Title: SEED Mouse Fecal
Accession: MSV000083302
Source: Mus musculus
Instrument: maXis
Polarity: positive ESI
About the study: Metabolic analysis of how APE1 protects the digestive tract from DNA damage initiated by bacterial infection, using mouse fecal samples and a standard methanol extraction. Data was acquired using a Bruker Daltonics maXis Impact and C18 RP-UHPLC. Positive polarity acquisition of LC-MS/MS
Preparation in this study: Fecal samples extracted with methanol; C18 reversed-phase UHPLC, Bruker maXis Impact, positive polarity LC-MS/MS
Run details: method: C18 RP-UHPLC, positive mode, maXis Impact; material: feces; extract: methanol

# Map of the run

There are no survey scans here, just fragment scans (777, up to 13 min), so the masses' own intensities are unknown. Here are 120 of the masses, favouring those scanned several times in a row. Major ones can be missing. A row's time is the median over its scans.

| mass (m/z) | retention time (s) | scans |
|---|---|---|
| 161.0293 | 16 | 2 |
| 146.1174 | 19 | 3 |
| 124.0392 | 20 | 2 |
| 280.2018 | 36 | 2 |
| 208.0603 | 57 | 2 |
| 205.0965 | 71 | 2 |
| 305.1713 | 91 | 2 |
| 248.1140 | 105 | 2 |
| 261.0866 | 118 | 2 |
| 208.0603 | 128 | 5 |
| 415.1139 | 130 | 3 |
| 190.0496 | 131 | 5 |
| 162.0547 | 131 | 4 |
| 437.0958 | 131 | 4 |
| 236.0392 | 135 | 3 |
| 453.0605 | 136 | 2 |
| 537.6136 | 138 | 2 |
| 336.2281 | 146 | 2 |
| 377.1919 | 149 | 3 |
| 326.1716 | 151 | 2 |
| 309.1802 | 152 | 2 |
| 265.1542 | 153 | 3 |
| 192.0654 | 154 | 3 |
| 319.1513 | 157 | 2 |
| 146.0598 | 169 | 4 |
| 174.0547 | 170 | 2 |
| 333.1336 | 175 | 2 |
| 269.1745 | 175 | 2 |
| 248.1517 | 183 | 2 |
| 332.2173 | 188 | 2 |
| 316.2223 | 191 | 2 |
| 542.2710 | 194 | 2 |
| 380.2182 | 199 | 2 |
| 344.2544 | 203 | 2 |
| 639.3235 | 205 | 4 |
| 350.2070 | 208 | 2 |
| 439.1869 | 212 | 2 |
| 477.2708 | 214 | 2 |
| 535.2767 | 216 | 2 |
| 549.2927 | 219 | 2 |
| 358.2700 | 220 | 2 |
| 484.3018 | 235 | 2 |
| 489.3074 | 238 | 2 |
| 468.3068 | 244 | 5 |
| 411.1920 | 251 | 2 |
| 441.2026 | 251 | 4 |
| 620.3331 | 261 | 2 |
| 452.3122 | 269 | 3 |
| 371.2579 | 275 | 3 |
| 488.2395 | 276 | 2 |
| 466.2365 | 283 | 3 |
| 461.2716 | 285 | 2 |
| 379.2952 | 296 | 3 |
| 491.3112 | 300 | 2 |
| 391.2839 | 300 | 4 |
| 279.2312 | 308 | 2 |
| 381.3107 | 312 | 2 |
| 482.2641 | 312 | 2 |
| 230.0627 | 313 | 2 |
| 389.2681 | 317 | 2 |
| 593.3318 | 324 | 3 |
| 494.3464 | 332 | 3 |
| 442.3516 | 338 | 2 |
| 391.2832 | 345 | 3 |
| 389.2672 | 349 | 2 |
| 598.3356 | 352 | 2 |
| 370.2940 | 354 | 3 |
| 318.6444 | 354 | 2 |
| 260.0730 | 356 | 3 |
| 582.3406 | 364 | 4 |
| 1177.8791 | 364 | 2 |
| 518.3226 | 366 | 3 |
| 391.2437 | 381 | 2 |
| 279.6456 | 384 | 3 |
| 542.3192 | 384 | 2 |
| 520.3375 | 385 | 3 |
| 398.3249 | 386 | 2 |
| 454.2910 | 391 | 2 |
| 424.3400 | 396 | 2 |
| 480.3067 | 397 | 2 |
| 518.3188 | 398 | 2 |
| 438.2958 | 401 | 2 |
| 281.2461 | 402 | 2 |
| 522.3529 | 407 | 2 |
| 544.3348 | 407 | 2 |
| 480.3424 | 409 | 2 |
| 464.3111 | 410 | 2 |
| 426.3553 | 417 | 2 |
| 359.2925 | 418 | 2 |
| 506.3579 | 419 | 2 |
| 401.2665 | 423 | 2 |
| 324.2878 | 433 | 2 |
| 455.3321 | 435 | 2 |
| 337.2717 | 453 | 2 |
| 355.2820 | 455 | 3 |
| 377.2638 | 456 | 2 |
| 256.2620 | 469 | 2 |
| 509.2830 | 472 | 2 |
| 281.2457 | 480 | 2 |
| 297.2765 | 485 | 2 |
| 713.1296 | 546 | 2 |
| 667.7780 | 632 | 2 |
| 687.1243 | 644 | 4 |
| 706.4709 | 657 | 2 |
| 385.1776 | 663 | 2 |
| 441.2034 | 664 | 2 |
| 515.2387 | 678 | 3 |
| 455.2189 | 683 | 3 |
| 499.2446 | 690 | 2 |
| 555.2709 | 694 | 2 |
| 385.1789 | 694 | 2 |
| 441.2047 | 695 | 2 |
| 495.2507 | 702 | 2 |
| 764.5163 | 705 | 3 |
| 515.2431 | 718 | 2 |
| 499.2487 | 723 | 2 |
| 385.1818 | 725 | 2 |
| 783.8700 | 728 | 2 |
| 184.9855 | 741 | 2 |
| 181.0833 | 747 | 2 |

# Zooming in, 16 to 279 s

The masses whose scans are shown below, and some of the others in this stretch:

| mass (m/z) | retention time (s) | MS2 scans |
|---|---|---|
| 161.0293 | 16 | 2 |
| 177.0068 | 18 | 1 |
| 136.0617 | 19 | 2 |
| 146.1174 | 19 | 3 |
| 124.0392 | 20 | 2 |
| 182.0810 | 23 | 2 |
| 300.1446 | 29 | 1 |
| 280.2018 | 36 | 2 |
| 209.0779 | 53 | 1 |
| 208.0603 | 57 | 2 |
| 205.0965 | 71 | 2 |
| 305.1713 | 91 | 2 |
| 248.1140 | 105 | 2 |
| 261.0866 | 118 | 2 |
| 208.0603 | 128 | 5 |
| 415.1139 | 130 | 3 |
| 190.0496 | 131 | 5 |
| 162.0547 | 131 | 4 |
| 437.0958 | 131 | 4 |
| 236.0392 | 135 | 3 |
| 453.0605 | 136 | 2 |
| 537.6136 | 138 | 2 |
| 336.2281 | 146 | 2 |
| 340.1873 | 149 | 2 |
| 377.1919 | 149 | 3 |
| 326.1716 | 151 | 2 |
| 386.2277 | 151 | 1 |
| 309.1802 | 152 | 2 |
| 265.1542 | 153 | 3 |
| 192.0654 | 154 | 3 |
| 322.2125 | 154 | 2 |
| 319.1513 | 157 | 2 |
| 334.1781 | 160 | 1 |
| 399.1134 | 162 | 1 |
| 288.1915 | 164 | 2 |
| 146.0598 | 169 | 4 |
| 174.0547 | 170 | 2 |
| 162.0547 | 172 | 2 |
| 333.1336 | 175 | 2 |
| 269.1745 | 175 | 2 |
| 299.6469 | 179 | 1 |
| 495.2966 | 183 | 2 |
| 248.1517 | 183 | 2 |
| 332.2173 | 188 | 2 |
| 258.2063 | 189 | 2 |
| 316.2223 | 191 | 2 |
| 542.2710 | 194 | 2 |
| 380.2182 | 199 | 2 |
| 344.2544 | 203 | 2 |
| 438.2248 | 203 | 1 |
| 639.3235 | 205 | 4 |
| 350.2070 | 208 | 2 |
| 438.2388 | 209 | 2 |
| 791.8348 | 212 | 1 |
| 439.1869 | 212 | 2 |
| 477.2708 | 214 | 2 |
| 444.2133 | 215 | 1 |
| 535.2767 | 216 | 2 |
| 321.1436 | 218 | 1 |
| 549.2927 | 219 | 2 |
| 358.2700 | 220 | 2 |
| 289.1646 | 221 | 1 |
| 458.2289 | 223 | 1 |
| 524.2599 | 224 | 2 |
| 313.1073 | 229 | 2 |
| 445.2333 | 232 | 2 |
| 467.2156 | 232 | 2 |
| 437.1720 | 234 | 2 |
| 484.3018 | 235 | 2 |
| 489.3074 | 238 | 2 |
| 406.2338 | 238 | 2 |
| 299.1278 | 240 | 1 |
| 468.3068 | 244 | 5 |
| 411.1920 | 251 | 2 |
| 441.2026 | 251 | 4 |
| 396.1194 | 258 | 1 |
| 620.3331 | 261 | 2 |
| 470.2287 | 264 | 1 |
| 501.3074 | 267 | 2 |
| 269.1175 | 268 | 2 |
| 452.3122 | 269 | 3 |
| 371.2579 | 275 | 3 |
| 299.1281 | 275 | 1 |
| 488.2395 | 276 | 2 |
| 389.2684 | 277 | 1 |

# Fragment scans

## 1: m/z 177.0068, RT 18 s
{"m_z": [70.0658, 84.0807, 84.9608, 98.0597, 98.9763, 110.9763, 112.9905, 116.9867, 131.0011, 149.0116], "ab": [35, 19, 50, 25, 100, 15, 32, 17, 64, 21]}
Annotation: Precursor loses CO to 149.0116, CH2O2 to 131.0011, C2H4O2 to 116.9867, CH2O2 + H2O to 112.9905.

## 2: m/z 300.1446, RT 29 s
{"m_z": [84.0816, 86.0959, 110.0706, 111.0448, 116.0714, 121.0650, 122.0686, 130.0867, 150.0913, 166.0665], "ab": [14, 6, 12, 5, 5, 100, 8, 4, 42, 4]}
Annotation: C14H22NO6+; most likely C14H21NO6 as [M+H]+. No structure assigned. This scan alone may not settle the call. (p = 0.88).
Possible structures for C14H21NO6 [M+H]+ (probability):
  OCC1OC(O)(CNCCc2ccc(O)cc2)C(O)C1O (in silico) (0.06)
  O=C(CNCCc1ccc(O)cc1)C(O)C(O)C(O)CO (in silico) (0.05)
  not listed (0.89)

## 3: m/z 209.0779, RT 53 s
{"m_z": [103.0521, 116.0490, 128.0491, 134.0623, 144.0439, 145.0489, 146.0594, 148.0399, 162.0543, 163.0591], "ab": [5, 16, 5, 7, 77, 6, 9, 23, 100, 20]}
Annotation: No confident match or formula.

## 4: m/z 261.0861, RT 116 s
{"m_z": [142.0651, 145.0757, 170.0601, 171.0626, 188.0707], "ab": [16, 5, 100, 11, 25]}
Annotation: Tentatively O=C(O)C1Cc2c([nH]c3ccccc23)C(C(=O)O)N1 (C13H12N2O4, [M+H]+). (p = 0.59).
Possible structures for C13H12N2O4 [M+H]+ (probability):
  O=C(O)C1Cc2c([nH]c3ccccc23)C(C(=O)O)N1 (0.59)
  not listed (0.41)

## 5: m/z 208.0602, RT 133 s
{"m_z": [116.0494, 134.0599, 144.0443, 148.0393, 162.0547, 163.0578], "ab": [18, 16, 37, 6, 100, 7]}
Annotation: Precursor loses CH2O2 to 162.0547, CH2O2 + H2O to 144.0443, C2H2O3 to 134.0599. Ion formula C10H10NO4+; adduct and structure open. This scan alone may not settle the call. (p = 0.98)

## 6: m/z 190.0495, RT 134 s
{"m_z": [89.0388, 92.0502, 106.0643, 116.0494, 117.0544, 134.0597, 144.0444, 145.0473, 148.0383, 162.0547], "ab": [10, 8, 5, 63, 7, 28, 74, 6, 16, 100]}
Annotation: Reads as metal adduct ion. (p = 0.68)

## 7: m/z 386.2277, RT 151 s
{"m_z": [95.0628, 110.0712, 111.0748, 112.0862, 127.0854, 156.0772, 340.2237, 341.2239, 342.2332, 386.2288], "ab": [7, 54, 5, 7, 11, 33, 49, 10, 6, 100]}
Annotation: Precursor loses CH2O2 to 340.2237. Tentative composition C18H32N3O6+. (p = 0.86) Class: Carboxylic acids and derivatives. This scan alone may not settle the call.

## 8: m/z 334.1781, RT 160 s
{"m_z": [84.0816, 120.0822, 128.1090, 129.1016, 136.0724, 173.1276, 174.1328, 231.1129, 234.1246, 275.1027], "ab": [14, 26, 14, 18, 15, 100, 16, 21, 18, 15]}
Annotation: Precursor loses C3H9N to 275.1027. C14H28N3O4S+; most likely C14H27N3O4S as [M+H]+. No structure assigned. This scan alone may not settle the call. (p = 0.91).
Possible structures for C14H27N3O4S [M+H]+ (probability):
  Ala-Ile-Met, CCC(C)C(NC(=O)C(C)N)C(=O)NC(CCSC)C(=O)O (0.29)
  Ala-Leu-Met, CSCCC(NC(=O)C(CC(C)C)NC(=O)C(C)N)C(=O)O (0.07)
  not listed (0.64)

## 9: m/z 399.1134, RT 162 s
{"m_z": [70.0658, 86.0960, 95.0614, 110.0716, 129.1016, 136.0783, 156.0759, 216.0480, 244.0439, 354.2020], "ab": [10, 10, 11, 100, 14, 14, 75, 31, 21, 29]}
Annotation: By mass alone: 95.0614 C5H7N2+, 86.0960 C5H12N+, 70.0658 C4H8N+.

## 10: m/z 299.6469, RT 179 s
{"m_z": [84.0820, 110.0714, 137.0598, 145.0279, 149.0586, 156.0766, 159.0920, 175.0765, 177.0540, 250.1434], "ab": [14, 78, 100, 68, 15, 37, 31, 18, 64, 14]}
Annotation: By mass alone: 84.0820 C5H10N+.

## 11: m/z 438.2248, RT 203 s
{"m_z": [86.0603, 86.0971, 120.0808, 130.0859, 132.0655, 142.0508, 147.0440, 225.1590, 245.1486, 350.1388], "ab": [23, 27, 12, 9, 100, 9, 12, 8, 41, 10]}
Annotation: By mass alone: 120.0808 C8H10N+, 86.0971 C5H12N+, 86.0603 C4H8NO+.

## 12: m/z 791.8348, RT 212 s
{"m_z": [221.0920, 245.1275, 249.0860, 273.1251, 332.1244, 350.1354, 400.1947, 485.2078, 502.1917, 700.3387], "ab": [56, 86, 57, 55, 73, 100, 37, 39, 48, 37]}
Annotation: No annotation.

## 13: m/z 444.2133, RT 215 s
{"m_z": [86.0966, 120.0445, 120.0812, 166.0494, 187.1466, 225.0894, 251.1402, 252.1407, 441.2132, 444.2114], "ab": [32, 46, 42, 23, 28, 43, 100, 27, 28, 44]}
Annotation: C23H30N3O6+; most likely C23H29N3O6 as [M+H]+. No structure assigned. This scan alone may not settle the call. (p = 0.81)

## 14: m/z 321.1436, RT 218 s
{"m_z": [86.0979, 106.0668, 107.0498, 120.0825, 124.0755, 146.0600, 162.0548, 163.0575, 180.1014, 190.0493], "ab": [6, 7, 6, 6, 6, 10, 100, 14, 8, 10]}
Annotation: Tentative composition C16H21N2O5+. (p = 0.74)

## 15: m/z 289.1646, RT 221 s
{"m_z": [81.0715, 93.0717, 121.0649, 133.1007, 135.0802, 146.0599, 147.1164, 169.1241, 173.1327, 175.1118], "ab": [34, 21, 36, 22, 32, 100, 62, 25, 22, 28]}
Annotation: Ranked ion formulas (unconfirmed): C15H21N4O2+, score 0.14.

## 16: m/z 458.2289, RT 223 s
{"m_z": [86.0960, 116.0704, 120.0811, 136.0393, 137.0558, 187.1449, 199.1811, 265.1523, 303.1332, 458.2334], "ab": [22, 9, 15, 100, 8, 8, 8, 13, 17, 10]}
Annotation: By mass alone: 116.0704 C5H10NO2+, 86.0960 C5H12N+.

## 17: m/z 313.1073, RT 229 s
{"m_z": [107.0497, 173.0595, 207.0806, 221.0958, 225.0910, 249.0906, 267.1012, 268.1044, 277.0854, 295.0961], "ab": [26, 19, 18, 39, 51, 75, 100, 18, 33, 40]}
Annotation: Ion formula C18H17O5+; adduct and structure open. (p = 1.00)

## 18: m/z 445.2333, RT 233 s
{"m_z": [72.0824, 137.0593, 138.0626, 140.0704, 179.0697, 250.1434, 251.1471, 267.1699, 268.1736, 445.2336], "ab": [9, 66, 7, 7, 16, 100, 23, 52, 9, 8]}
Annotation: Tentatively JBIR-94, COc1cc(CCC(=O)NCCCCNC(=O)CCc2ccc(O)c(OC)c2)ccc1O (C24H32N2O6, [M+H]+). (p = 0.65). Class: Phenols.
Possible structures for C24H32N2O6 [M+H]+ (probability):
  JBIR-94, COc1cc(CCC(=O)NCCCCNC(=O)CCc2ccc(O)c(OC)c2)ccc1O (0.65)
  not listed (0.35)

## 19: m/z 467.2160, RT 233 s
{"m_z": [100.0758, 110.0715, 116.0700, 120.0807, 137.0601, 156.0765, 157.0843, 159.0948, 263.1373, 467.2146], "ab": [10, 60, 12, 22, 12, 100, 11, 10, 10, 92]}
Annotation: Comes out with scan 18, and together they fit one molecule, C24H32N2O6, as [M+H]+ there and [M+Na]+ here. So this ion is probably C24H32N2NaO6+.

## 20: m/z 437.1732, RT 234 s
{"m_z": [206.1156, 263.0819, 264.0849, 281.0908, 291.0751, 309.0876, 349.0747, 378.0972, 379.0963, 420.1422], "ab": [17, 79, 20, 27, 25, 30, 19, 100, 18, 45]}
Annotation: Precursor loses C3H9N to 378.0972. Ranked ion formulas (unconfirmed): C21H29N2O6S+, score 0.09.

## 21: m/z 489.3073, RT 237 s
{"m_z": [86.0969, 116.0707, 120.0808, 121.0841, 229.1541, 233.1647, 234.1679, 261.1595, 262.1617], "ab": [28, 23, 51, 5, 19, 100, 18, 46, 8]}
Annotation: C26H41N4O5+; most likely C26H40N4O5 as [M+H]+. No structure assigned. (p = 1.00) Class: Polypeptides.

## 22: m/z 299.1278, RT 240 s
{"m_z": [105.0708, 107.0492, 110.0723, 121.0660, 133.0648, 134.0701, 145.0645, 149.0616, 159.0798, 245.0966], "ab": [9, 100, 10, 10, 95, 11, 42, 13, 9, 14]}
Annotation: Level 3: C18H18O4 | [M+H]+ | Enterolactone or isomer | O=C1OCC(Cc2cccc(O)c2)C1Cc1cccc(O)c1. Class: Furanoid lignans.

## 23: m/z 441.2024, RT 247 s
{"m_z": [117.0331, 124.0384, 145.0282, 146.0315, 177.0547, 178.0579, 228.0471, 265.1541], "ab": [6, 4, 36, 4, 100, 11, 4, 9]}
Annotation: Formula C24H28N2O6, ion [M+H]+. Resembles Diferuloyl putrescine (COc1cc(C=CC(=O)NCCCCNC(=O)C=Cc2ccc(O)c(OC)c2)ccc1O) but not peak for peak; possibly an isomer. Belongs to Benzenoids / Phenols.

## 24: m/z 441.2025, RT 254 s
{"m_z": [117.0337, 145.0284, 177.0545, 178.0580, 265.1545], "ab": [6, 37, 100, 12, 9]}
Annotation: Diferuloyl putrescine, C24H28N2O6, [M+H]+, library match (level 2). SMILES COc1cc(C=CC(=O)NCCCCNC(=O)C=Cc2ccc(O)c(OC)c2)ccc1O

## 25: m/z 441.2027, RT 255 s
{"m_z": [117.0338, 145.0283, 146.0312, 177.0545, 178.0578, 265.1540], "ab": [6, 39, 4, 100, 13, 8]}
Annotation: Formula C24H28N2O6, ion [M+H]+. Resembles Diferuloyl putrescine (N(CCCCNC(=O)C=Cc1ccc(O)c(OC)c1)C(=O)C=Cc1ccc(O)c(OC)c1) but not peak for peak; possibly an isomer.

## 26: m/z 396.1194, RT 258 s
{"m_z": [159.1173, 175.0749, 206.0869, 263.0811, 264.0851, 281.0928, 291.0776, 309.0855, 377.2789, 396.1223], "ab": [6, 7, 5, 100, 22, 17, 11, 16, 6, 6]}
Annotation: Ranked ion formulas (unconfirmed): C18H23NO7P+, score 0.53; C17H22N3O6S+, score 0.26; C20H18N3O6+, score 0.13. The first would be C18H22NO7P as [M+H]+.

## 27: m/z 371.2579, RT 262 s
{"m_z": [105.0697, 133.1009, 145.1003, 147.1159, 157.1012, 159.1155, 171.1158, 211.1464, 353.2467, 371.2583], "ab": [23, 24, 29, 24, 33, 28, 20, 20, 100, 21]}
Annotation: Tentative composition C24H35O3+. (p = 0.80)

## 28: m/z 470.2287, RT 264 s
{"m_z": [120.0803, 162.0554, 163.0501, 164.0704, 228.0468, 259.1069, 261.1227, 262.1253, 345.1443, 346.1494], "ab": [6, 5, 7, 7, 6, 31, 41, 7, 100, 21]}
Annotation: Ranked ion formulas (unconfirmed): C23H37NO7P+, score 0.20.

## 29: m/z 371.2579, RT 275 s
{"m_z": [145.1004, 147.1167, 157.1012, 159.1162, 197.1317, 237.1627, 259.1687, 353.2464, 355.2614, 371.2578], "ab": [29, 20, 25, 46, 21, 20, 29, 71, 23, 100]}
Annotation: Ion formula C24H35O3+; adduct and structure open. (p = 1.00) Class: Steroids and steroid derivatives.

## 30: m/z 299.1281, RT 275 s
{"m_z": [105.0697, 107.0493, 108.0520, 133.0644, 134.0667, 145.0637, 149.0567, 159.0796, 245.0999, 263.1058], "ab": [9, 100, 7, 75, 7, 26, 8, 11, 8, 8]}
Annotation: Level 3: C18H18O4 | [M+H]+ | Enterolactone or isomer | C1(Cc2cccc(O)c2)C(=O)OCC1Cc1cccc(O)c1

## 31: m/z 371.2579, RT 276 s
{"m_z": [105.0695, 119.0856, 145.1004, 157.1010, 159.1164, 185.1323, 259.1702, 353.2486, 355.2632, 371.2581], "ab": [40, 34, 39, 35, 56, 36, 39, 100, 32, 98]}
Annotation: Ion formula C24H35O3+; adduct and structure open. (p = 0.99) Class: Steroids and steroid derivatives.

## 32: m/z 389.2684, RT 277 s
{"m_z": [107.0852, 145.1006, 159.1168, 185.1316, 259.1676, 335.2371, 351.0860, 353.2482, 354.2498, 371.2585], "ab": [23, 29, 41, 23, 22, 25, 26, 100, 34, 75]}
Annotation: Ion formula C24H37O4+; adduct and structure open. (p = 1.00) Class: Steroids and steroid derivatives.

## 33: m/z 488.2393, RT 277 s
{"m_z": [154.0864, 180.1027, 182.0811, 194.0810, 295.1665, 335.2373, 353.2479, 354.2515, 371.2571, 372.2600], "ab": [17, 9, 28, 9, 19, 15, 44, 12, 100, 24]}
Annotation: Tentative composition C24H39O8S+. What was isolated is the M+1 isotope of that ion. (p = 0.69)

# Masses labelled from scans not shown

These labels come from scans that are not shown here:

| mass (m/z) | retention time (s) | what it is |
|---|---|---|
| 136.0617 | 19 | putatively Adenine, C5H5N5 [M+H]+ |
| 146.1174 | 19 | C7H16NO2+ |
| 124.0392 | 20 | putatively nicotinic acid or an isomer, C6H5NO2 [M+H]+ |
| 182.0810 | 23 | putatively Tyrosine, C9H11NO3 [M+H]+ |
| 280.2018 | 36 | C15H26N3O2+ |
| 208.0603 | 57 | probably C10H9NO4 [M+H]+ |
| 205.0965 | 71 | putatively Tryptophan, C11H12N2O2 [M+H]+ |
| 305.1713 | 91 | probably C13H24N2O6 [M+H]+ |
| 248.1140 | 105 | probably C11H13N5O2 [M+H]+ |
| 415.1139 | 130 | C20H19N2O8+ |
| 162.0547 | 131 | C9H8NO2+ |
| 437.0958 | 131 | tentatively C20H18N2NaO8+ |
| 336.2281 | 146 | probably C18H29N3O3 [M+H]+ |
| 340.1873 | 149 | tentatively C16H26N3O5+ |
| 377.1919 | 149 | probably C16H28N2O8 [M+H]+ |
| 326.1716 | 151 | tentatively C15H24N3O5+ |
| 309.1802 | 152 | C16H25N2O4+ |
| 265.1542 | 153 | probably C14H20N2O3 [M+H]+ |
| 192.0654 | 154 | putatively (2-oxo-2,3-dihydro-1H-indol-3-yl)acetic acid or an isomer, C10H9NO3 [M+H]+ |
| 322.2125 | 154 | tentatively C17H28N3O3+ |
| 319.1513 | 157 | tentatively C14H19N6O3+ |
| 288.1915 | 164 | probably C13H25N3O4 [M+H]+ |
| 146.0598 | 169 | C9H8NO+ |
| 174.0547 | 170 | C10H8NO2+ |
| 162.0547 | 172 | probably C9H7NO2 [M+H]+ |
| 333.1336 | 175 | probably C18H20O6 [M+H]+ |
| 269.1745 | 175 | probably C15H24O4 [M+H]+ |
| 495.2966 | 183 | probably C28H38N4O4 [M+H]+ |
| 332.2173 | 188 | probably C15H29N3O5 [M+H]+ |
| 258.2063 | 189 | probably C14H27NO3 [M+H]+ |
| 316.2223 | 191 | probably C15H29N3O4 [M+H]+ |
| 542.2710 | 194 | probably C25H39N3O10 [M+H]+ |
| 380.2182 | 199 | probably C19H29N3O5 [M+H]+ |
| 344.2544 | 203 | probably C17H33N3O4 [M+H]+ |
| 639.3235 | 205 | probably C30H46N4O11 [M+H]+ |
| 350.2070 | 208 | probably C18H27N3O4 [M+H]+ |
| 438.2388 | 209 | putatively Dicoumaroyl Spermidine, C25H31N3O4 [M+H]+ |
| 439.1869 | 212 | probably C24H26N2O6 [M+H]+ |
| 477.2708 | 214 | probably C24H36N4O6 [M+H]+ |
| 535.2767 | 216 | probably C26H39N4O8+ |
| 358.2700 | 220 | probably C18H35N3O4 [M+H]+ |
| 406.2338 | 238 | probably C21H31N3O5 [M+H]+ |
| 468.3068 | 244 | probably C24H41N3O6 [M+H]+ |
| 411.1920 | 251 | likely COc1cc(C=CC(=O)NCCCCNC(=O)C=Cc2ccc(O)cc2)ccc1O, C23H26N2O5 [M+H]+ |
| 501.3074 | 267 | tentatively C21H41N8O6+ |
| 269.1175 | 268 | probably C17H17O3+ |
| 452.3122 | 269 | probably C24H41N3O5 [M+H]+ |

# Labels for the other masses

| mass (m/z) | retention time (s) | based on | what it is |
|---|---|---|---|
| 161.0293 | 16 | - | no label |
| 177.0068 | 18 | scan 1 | no label |
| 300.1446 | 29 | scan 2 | probably C14H21NO6 [M+H]+ |
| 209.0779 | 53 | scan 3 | no label |
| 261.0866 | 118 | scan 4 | tentatively O=C(O)C1Cc2c([nH]c3ccccc23)C(C(=O)O)N1, C13H12N2O4 [M+H]+ |
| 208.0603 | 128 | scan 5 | probably C10H10NO4+ |
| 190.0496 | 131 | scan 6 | probably a metal adduct ion |
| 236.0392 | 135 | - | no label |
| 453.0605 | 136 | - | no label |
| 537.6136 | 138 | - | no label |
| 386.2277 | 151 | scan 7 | tentatively C18H32N3O6+ |
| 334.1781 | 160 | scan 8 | probably C14H27N3O4S [M+H]+ |
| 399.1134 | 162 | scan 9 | no label |
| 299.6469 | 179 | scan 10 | no label |
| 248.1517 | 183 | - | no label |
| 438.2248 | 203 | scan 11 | no label |
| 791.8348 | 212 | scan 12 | no label |
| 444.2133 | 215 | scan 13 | probably C23H29N3O6 [M+H]+ |
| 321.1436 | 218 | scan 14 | tentatively C16H21N2O5+ |
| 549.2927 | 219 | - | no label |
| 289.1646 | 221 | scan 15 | no label |
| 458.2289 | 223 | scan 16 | no label |
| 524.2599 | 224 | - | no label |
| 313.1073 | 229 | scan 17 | C18H17O5+ |
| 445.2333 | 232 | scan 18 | tentatively JBIR-94, C24H32N2O6 [M+H]+ |
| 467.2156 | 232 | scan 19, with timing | probably [M+Na]+ of the molecule that gives 445.2333 (tentatively JBIR-94) |
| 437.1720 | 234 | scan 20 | no label |
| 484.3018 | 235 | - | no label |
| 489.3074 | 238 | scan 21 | probably C26H40N4O5 [M+H]+ |
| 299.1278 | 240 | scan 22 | tentatively Enterolactone or an isomer, C18H18O4 [M+H]+ |
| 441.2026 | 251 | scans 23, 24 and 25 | putatively Diferuloyl putrescine, C24H28N2O6 [M+H]+ |
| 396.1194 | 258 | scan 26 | no label |
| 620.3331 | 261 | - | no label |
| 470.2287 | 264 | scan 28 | no label |
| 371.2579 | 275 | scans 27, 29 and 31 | tentatively C24H35O3+ |
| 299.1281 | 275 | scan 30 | tentatively Enterolactone or an isomer, C18H18O4 [M+H]+ |
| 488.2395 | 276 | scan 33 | perhaps an isotope peak of C24H39O8S+ |
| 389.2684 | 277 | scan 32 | C24H37O4+ |

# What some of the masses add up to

- At 232 s, 2 masses probably come from one molecule, tentatively JBIR-94 (C24H32N2O6): 445.2333 [M+H]+ and 467.2156 [M+Na]+.